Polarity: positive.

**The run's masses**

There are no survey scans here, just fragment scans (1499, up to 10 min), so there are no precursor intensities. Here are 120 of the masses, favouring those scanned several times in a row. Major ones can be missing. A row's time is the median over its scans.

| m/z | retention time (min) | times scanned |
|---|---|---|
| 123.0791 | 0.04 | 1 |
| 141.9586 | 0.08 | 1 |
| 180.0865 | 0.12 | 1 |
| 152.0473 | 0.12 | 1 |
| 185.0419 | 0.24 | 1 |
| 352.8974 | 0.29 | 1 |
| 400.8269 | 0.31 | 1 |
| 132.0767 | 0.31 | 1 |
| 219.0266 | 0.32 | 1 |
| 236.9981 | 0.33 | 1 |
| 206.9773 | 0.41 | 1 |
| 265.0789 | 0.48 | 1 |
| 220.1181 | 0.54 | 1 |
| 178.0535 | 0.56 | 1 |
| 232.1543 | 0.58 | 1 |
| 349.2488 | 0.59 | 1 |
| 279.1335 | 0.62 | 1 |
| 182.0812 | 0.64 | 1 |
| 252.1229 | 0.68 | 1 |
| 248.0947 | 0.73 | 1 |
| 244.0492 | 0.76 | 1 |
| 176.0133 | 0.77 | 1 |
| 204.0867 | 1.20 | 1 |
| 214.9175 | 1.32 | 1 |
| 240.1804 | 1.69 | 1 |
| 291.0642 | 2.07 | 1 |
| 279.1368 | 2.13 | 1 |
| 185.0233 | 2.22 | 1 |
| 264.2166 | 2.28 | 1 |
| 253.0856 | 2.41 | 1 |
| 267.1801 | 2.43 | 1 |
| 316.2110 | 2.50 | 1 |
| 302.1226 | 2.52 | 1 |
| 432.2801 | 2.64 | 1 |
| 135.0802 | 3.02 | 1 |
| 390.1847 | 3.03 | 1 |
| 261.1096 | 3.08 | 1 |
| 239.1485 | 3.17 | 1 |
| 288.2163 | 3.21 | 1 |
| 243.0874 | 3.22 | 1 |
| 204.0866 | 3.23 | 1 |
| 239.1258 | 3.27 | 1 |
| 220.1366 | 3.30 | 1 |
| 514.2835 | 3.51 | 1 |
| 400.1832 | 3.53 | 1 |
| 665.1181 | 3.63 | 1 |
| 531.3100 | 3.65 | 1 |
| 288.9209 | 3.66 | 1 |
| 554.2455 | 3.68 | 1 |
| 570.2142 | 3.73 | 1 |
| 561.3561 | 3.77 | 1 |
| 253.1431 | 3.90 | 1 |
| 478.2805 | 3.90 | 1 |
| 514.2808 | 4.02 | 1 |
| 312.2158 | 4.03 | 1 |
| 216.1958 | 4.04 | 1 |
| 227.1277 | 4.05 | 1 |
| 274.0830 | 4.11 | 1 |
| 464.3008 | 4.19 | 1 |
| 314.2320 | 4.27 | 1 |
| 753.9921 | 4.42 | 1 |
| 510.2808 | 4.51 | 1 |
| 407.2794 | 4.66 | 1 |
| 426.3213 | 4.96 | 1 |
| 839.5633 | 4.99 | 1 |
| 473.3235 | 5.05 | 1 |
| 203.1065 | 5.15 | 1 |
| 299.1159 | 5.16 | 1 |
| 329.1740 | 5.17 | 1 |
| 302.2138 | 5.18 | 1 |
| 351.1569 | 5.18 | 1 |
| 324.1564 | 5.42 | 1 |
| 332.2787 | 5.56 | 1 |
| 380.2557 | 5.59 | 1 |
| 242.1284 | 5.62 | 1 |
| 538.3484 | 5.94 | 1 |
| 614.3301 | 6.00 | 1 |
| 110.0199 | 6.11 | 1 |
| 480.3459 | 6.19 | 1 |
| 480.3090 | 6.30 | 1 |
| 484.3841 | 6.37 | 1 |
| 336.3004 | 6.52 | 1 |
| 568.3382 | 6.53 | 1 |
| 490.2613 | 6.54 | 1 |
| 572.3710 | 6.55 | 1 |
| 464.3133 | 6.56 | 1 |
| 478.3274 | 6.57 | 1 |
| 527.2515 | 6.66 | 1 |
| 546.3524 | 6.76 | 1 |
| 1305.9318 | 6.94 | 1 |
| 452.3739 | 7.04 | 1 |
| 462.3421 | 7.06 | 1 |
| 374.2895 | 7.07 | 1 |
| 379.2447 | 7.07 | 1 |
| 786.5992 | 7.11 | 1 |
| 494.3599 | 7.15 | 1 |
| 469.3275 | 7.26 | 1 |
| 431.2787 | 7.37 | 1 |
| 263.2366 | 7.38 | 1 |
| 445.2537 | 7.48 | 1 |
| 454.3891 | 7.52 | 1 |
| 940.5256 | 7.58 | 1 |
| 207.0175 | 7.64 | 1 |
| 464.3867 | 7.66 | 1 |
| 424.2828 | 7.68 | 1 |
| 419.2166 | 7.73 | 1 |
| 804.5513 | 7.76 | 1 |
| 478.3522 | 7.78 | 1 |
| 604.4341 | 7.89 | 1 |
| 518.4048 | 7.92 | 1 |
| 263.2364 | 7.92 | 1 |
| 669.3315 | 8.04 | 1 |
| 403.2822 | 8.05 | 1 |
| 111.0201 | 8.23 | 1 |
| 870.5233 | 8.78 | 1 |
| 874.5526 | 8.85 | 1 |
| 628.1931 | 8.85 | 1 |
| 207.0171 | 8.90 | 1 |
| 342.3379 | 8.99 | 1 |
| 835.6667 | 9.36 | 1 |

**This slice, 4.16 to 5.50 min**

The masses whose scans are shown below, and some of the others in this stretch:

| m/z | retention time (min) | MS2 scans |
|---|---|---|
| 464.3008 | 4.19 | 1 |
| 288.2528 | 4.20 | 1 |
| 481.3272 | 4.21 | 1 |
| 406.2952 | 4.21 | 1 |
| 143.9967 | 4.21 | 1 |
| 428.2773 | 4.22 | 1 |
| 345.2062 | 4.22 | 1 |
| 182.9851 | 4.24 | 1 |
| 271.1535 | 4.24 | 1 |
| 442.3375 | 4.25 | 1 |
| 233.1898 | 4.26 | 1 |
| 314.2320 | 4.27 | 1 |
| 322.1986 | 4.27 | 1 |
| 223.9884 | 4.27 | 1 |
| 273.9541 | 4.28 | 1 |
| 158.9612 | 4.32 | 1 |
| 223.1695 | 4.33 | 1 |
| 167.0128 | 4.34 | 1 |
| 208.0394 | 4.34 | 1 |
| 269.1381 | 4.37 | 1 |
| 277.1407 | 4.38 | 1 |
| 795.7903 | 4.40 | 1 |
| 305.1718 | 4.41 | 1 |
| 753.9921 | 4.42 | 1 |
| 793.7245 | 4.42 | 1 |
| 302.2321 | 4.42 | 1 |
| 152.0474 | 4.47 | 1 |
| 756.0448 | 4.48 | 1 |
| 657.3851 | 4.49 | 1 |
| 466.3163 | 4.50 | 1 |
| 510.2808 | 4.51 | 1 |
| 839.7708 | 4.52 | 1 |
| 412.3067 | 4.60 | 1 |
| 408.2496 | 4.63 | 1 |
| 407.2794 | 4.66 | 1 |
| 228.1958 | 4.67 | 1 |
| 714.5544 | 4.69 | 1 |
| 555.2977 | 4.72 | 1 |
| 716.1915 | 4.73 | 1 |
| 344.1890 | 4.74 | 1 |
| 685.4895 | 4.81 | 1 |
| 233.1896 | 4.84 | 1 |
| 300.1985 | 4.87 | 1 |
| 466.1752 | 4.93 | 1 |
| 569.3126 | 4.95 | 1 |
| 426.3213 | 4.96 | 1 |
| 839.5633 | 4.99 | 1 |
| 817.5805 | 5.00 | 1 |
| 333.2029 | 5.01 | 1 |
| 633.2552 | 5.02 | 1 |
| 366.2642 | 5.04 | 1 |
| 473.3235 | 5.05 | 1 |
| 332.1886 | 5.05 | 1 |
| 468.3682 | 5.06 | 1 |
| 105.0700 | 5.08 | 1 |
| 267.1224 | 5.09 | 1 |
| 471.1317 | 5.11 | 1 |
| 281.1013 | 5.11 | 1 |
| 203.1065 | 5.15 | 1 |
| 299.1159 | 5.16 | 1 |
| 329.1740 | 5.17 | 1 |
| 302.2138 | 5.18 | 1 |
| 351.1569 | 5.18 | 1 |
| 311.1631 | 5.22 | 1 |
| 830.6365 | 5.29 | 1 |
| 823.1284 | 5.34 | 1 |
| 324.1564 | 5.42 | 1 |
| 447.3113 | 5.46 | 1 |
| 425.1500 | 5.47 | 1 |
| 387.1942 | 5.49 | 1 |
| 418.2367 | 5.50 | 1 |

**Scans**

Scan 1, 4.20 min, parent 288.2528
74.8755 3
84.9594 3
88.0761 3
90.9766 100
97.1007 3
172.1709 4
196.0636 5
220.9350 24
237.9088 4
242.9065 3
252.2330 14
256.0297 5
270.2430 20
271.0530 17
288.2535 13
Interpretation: Composition C16H34NO3+; not identified further. This scan alone may not settle the call. Some main peaks are unassigned, so the spectrum may be mixed.

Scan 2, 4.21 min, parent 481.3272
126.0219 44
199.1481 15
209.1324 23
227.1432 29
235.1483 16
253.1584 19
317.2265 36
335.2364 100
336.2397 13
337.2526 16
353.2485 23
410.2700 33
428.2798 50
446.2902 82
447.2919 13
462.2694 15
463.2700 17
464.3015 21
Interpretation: Tentative composition C26H45N2O6+. Estimated probability 0.69. Class: Steroids and steroid derivatives.
Annotated peaks: 199.1481 C15H19+ | 209.1324 C16H17+ | 227.1432 C16H19O+ | 235.1483 C18H19+ | 253.1584 C18H21O+ | 317.2265 C24H29+ | 335.2364 C24H31O+ | 337.2526 C24H33O+ | 353.2485 C24H33O2+ | 410.2700 C26H36NO3+ | 428.2798 C26H38NO4+ (loss of 2 H2O + NH3) | 446.2902 C26H40NO5+ (loss of H2O + NH3) | 464.3015 C26H42NO6+ (loss of NH3)

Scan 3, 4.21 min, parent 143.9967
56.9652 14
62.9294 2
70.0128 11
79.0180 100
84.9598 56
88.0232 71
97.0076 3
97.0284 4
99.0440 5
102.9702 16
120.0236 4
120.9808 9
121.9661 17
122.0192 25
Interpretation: Likely inorganic or metal-containing ion. This scan alone may not settle the call. Estimated probability 0.78.

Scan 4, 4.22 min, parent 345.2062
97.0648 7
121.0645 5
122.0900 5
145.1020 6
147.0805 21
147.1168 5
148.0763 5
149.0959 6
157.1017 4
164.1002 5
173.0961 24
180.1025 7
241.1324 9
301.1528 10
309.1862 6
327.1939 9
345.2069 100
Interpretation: Ion C21H29O4+, likely [M+H]+ of C21H28O4; structure open. Estimated probability 0.80. Class: Steroids and steroid derivatives.
Annotated peaks: 97.0648 C6H9O+ | 121.0645 C8H9O+ | 145.1020 C11H13+ | 147.0805 C10H11O+ | 147.1168 C11H15+ | 149.0959 C10H13O+ | 157.1017 C12H13+ | 173.0961 C12H13O+ | 309.1862 C21H25O2+ (loss of 2 H2O) | 327.1939 C21H27O3+ (loss of H2O) | 345.2069 C21H29O4+ (precursor)
Structure candidates, most likely first: Deprodone, CC(=O)C1(O)CCC2C3CCC4=CC(=O)C=CC4(C)C3C(O)CC21C as [M+H]+ (0.22) | CC1CC2C3CCC4=CC(=O)C=CC4(C)C3C(O)CC2(C)C1C(=O)O as [M+H]+ (0.07) | CC12C=CC(=O)C=C1CCC1C2CCC2(C)C1CCC2(O)C(=O)CO as [M+H]+ (0.07) | 20beta-Dihydroprednisolone, CC12C=CC(=O)C=C1CCC1C2C(O)CC2(C)C1CCC2(O)C(O)CO as [M+H-H2O]+ (0.05) | CC1(O)OCC23CC(O)C4C(CCC5=CC(=O)C=CC54C)C2CCC13 as [M+H]+ (0.05) | not listed (0.54)

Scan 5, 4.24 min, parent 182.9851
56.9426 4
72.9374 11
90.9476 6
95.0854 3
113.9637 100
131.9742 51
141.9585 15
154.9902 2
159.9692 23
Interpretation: Likely inorganic or metal-containing ion. Estimated probability 0.80.

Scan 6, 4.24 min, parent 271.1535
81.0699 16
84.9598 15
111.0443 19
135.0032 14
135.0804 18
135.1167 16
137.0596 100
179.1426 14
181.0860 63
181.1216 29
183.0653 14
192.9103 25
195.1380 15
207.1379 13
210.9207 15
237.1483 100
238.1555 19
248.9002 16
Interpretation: Tentative composition C14H23O5+. Another ion of the same compound would help confirm this. Estimated probability 0.73.
Annotated peaks: 81.0699 C6H9+ | 111.0443 C6H7O2+ | 135.0804 C9H11O+ | 135.1167 C10H15+ | 137.0596 C8H9O2+ | 179.1426 C12H19O+ (loss of C2H4O4) | 181.0860 C10H13O3+ (loss of C4H10O2) | 181.1216 C11H17O2+ (loss of C3H6O3) | 183.0653 C9H11O4+ (loss of C5H12O) | 195.1380 C12H19O2+ (loss of C2H4O3) | 207.1379 C13H19O2+ (loss of CH2O2 + H2O)

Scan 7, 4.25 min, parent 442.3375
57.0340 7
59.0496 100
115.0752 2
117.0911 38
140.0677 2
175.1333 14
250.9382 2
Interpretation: Likely PPG (7), CC(O)COC(C)COC(C)COC(C)COC(C)COC(C)COC(C)CO (C21H44O8, [M+NH4]+). Estimated probability 0.85. Class: Organooxygen compounds.
Annotated peaks: 57.0340 C3H5O+ | 59.0496 C3H7O+ | 117.0911 C6H13O2+ | 175.1333 C9H19O3+
Structure candidates for C21H44O8 [M+NH4]+, most likely first: PPG (7), CC(O)COC(C)COC(C)COC(C)COC(C)COC(C)COC(C)CO (0.85) | CC(O)COCC(C)OCC(C)OCC(C)OCC(C)OCC(C)OCC(C)O (0.03) | not listed (0.12)

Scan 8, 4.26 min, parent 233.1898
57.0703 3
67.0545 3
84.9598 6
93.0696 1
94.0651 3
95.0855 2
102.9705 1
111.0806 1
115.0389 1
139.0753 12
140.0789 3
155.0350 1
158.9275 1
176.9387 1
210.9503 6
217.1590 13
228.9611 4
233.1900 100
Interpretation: Composition C16H25O+; not identified further. Another ion of the same compound would help confirm this.

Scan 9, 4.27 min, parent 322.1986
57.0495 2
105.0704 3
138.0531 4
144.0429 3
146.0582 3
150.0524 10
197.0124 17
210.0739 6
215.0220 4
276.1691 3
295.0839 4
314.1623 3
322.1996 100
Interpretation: Ion C16H29NNaO4+, likely [M+Na]+ of C16H29NO4; structure open. This scan alone may not settle the call. Estimated probability 0.71.
Annotated peaks: 105.0704 C8H9+ | 138.0531 C5H9NNaO2+ | 146.0582 C7H9NNaO+ | 150.0524 C6H9NNaO2+ | 210.0739 C8H13NNaO4+ | 322.1996 C16H29NNaO4+ (precursor)

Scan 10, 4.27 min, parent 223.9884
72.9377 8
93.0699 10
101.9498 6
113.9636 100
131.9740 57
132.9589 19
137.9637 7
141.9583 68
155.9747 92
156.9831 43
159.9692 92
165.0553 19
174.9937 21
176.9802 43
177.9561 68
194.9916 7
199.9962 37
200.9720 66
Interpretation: Likely inorganic or metal-containing ion. Estimated probability 0.80.

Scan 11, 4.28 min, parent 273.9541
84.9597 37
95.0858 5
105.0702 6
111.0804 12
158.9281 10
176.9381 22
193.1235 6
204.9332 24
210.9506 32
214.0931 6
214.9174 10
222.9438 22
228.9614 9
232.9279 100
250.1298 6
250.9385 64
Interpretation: Likely inorganic or metal-containing ion. Estimated probability 0.80.

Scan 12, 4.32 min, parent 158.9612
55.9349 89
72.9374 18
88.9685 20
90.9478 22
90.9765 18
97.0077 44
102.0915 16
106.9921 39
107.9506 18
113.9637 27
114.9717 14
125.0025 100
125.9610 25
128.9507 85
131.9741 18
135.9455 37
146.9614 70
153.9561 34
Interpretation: Likely inorganic or metal-containing ion. Estimated probability 0.80.

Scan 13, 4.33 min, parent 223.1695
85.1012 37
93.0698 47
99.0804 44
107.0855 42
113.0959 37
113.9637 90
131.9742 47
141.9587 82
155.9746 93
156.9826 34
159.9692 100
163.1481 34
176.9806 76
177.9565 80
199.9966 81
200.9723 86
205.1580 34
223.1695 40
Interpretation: Composition C14H23O2+; not identified further. This scan alone may not settle the call. Some main peaks are unassigned, so the spectrum may be mixed.

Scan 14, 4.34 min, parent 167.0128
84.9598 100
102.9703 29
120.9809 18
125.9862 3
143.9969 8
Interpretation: Likely inorganic or metal-containing ion. Estimated probability 0.80.

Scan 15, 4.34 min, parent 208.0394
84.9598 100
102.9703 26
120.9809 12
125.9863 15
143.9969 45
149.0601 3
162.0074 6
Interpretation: Probably not a sample metabolite as such: calcium adduct ion, CaC7H10N3O2+. Estimated probability 0.80.

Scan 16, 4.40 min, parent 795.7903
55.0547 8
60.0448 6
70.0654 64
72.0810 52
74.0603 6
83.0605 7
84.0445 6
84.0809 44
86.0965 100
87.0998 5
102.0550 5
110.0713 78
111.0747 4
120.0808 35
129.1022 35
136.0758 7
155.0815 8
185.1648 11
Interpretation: Fragments with one fitting formula: 155.0815 C7H11N2O2+, 136.0758 C8H10NO+, 129.1022 C6H13N2O+, 120.0808 C8H10N+, 110.0713 C5H8N3+, 86.0965 C5H12N+, 84.0809 C5H10N+, 84.0445 C4H6NO+, 83.0605 C4H7N2+, 74.0603 C3H8NO+, 72.0810 C4H10N+, 70.0654 C4H8N+, 60.0448 C2H6NO+, 55.0547 C4H7+. Commonly read as 120.0808 (phenylalanine immonium), 110.0713 (histidine immonium), 86.0965 (leucine or isoleucine immonium), though other structures fit.

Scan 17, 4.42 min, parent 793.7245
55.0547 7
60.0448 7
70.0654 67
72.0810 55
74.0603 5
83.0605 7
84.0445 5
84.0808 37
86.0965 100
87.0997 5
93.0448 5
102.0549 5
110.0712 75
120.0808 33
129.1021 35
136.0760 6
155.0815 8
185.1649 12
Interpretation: Fragments with one fitting formula: 155.0815 C7H11N2O2+, 136.0760 C8H10NO+, 129.1021 C6H13N2O+, 120.0808 C8H10N+, 110.0712 C5H8N3+, 86.0965 C5H12N+, 84.0808 C5H10N+, 84.0445 C4H6NO+, 83.0605 C4H7N2+, 72.0810 C4H10N+, 70.0654 C4H8N+, 60.0448 C2H6NO+, 55.0547 C4H7+. Commonly read as 120.0808 (phenylalanine immonium), 110.0712 (histidine immonium), 86.0965 (leucine or isoleucine immonium), though other structures fit.

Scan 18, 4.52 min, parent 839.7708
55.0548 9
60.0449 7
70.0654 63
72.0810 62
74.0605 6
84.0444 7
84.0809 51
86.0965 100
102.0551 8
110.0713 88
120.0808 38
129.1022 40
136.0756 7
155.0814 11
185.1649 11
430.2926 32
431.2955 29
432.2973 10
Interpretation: Fragments with one fitting formula: 155.0814 C7H11N2O2+, 136.0756 C8H10NO+, 129.1022 C6H13N2O+, 120.0808 C8H10N+, 110.0713 C5H8N3+, 102.0551 C4H8NO2+, 86.0965 C5H12N+, 84.0809 C5H10N+, 84.0444 C4H6NO+, 74.0605 C3H8NO+, 72.0810 C4H10N+, 70.0654 C4H8N+, 60.0449 C2H6NO+, 55.0548 C4H7+. Commonly read as 120.0808 (phenylalanine immonium), 110.0713 (histidine immonium), 86.0965 (leucine or isoleucine immonium), though other structures fit.

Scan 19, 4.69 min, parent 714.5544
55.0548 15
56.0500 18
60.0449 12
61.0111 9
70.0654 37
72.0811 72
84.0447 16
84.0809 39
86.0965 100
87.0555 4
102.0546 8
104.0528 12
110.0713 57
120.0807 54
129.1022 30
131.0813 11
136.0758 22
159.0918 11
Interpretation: Fragments with one fitting formula: 159.0918 C10H11N2+, 136.0758 C8H10NO+, 131.0813 C5H11N2O2+, 129.1022 C6H13N2O+, 120.0807 C8H10N+, 110.0713 C5H8N3+, 102.0546 C4H8NO2+, 86.0965 C5H12N+, 84.0809 C5H10N+, 84.0447 C4H6NO+, 72.0811 C4H10N+, 70.0654 C4H8N+, 60.0449 C2H6NO+, 56.0500 C3H6N+, 55.0548 C4H7+. Commonly read as 136.0758 (tyrosine immonium), 120.0807 (phenylalanine immonium), 110.0713 (histidine immonium), though other structures fit.

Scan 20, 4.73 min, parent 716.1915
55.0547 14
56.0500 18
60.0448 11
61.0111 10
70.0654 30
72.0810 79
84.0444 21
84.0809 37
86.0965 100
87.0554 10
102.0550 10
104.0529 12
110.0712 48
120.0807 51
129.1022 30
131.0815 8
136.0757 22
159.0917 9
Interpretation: Fragments with one fitting formula: 159.0917 C10H11N2+, 136.0757 C8H10NO+, 131.0815 C5H11N2O2+, 129.1022 C6H13N2O+, 120.0807 C8H10N+, 110.0712 C5H8N3+, 102.0550 C4H8NO2+, 87.0554 C3H7N2O+, 86.0965 C5H12N+, 84.0809 C5H10N+, 84.0444 C4H6NO+, 72.0810 C4H10N+, 70.0654 C4H8N+, 60.0448 C2H6NO+, 56.0500 C3H6N+, 55.0547 C4H7+. Commonly read as 136.0757 (tyrosine immonium), 120.0807 (phenylalanine immonium), 110.0712 (histidine immonium), though other structures fit.

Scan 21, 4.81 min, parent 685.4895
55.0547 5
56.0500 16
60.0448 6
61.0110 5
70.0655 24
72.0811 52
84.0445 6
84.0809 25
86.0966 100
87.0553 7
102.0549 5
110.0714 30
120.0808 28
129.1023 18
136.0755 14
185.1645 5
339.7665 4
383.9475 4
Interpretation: Fragments with one fitting formula: 136.0755 C8H10NO+, 129.1023 C6H13N2O+, 120.0808 C8H10N+, 110.0714 C5H8N3+, 87.0553 C3H7N2O+, 86.0966 C5H12N+, 84.0809 C5H10N+, 84.0445 C4H6NO+, 72.0811 C4H10N+, 70.0655 C4H8N+, 60.0448 C2H6NO+, 56.0500 C3H6N+. Commonly read as 120.0808 (phenylalanine immonium), 110.0714 (histidine immonium), 86.0966 (leucine or isoleucine immonium), though other structures fit.

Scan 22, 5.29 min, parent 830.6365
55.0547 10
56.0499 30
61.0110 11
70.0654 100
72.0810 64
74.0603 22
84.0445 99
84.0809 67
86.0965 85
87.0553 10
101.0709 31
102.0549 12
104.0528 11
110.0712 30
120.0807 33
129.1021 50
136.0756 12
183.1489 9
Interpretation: Fragments with one fitting formula: 136.0756 C8H10NO+, 129.1021 C6H13N2O+, 120.0807 C8H10N+, 110.0712 C5H8N3+, 102.0549 C4H8NO2+, 101.0709 C4H9N2O+, 87.0553 C3H7N2O+, 86.0965 C5H12N+, 84.0809 C5H10N+, 84.0445 C4H6NO+, 74.0603 C3H8NO+, 72.0810 C4H10N+, 70.0654 C4H8N+, 56.0499 C3H6N+, 55.0547 C4H7+. Commonly read as 120.0807 (phenylalanine immonium), 110.0712 (histidine immonium), 86.0965 (leucine or isoleucine immonium), though other structures fit.

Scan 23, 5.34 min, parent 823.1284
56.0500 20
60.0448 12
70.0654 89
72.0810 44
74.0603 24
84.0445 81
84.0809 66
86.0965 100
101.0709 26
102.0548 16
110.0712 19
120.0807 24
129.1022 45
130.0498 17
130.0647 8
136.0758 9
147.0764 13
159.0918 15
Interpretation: Fragments with one fitting formula: 159.0918 C10H11N2+, 147.0764 C5H11N2O3+, 136.0758 C8H10NO+, 130.0647 C9H8N+, 130.0498 C5H8NO3+, 129.1022 C6H13N2O+, 120.0807 C8H10N+, 110.0712 C5H8N3+, 102.0548 C4H8NO2+, 101.0709 C4H9N2O+, 86.0965 C5H12N+, 84.0809 C5H10N+, 84.0445 C4H6NO+, 74.0603 C3H8NO+, 72.0810 C4H10N+, 70.0654 C4H8N+, 60.0448 C2H6NO+, 56.0500 C3H6N+. Commonly read as 159.0918 (tryptophan immonium), 120.0807 (phenylalanine immonium), 110.0712 (histidine immonium), though other structures fit.

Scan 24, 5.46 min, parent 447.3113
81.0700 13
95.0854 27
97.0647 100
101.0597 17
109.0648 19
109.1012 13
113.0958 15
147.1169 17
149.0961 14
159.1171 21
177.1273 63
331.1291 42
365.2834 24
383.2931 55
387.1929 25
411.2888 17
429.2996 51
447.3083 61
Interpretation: Level 3: related to the [M+H]+ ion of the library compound, CC(CCCC(C)C1CCC2C3C(O)C=C4CC(=O)CCC4(C)C3CCC12C)C(=O)O, with +O (+15.9949 Da). 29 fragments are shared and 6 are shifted. So [M+H]+ of C27H42O5. The scaffold is a hypothesis.
Annotated peaks: 81.0700 C6H9+ | 95.0854 C7H11+ | 97.0647 C6H9O+ | 109.0648 C7H9O+ | 147.1169 C11H15+ | 149.0961 C10H13O+ | 159.1171 C12H15+ | 177.1273 C12H17O+ | 383.2931 C26H39O2+ (loss of CH2O2 + H2O) | 411.2888 C27H39O3+ (loss of 2 H2O) | 429.2996 C27H41O4+ (loss of H2O) | 447.3083 C27H43O5+ (precursor)

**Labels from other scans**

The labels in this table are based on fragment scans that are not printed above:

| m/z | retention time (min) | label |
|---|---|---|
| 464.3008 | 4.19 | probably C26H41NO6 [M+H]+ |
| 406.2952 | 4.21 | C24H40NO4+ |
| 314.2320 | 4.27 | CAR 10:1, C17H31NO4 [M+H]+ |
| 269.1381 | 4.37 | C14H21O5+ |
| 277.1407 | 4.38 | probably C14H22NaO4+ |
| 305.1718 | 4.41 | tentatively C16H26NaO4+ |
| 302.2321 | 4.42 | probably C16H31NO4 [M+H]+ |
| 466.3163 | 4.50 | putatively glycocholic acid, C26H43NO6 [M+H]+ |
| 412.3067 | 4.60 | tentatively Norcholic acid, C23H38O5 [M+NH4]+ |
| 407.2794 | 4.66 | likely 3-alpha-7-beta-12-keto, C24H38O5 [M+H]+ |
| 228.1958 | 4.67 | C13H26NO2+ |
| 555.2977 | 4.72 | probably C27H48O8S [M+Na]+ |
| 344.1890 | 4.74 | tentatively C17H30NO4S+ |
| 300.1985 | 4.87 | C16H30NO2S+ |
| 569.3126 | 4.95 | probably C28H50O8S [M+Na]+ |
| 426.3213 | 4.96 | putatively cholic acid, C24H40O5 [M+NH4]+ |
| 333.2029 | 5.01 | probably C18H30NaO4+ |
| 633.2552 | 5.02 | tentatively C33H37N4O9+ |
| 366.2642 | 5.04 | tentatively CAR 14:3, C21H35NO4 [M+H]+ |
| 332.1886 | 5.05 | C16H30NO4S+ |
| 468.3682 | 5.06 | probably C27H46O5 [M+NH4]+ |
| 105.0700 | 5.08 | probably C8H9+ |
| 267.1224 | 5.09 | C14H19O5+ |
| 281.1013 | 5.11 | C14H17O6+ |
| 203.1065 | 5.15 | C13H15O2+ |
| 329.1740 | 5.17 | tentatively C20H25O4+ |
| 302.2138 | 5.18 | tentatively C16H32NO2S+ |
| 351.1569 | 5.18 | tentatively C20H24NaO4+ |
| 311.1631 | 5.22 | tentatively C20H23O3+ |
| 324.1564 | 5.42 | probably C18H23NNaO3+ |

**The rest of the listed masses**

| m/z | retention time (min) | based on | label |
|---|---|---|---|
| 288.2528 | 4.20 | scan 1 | probably C16H34NO3+ (the spectrum may be mixed) |
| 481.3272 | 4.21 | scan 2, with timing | probably [M+NH4]+ of the molecule that gives 464.3008 (C26H41NO6) |
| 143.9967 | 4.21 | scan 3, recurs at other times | probably an inorganic or metal-containing ion (perhaps background, or a peak's tail) |
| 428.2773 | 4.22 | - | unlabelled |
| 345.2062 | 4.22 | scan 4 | probably C21H28O4 [M+H]+ |
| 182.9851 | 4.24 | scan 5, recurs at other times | probably an inorganic or metal-containing ion (perhaps background, or a peak's tail) |
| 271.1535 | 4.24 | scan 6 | tentatively C14H23O5+ |
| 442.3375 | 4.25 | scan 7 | likely PPG (7), C21H44O8 [M+NH4]+, usually a lab contaminant |
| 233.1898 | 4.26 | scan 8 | probably C16H25O+ |
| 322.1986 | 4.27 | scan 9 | probably C16H29NO4 [M+Na]+ |
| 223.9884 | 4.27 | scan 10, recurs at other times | probably an inorganic or metal-containing ion (perhaps background, or a peak's tail) |
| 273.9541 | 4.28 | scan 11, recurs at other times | probably an inorganic or metal-containing ion (perhaps background, or a peak's tail) |
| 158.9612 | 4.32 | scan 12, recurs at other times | probably an inorganic or metal-containing ion (perhaps background, or a peak's tail) |
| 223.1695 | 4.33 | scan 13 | probably C14H23O2+ (the spectrum may be mixed) |
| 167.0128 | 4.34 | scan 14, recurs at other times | probably an inorganic or metal-containing ion (perhaps background, or a peak's tail) |
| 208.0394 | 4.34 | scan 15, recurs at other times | probably a calcium adduct ion (perhaps background, or a peak's tail) |
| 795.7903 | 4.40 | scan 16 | unlabelled |
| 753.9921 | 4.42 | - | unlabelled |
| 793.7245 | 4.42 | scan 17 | unlabelled |
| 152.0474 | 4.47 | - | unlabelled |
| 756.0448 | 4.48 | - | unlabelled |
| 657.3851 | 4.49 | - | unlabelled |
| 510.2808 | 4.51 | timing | probably [M+2Na-H]+ of the molecule that gives 466.3163 (putatively glycocholic acid) |
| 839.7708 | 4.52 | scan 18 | unlabelled |
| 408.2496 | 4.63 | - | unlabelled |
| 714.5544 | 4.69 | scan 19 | unlabelled |
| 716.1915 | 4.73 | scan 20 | unlabelled |
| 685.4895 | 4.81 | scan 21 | unlabelled |
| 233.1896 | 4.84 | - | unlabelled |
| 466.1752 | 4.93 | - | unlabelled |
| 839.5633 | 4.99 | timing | probably [2M+Na]+ of the molecule that gives 426.3213 (putatively cholic acid) |
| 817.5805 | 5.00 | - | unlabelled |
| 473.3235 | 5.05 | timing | probably [M+Na]+ of the molecule that gives 468.3682 (C27H46O5) |
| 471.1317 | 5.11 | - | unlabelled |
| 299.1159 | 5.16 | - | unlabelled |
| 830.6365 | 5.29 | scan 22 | unlabelled |
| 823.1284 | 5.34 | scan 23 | unlabelled |
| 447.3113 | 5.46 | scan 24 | probably C27H42O5 [M+H]+ |
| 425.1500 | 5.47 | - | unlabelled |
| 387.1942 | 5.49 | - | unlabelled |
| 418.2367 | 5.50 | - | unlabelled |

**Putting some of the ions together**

- At 4.19 min, 2 masses probably come from one molecule, C26H41NO6: 464.3008 [M+H]+ and 481.3272 [M+NH4]+.
- At 4.50 min, 2 masses probably come from one molecule, putatively glycocholic acid (C26H43NO6): 466.3163 [M+H]+ and 510.2808 [M+2Na-H]+.
- At 4.96 min, 2 masses probably come from one molecule, putatively cholic acid (C24H40O5): 426.3213 [M+NH4]+ and 839.5633 [2M+Na]+.
- At 5.06 min, 2 masses probably come from one molecule, C27H46O5: 468.3682 [M+NH4]+ and 473.3235 [M+Na]+.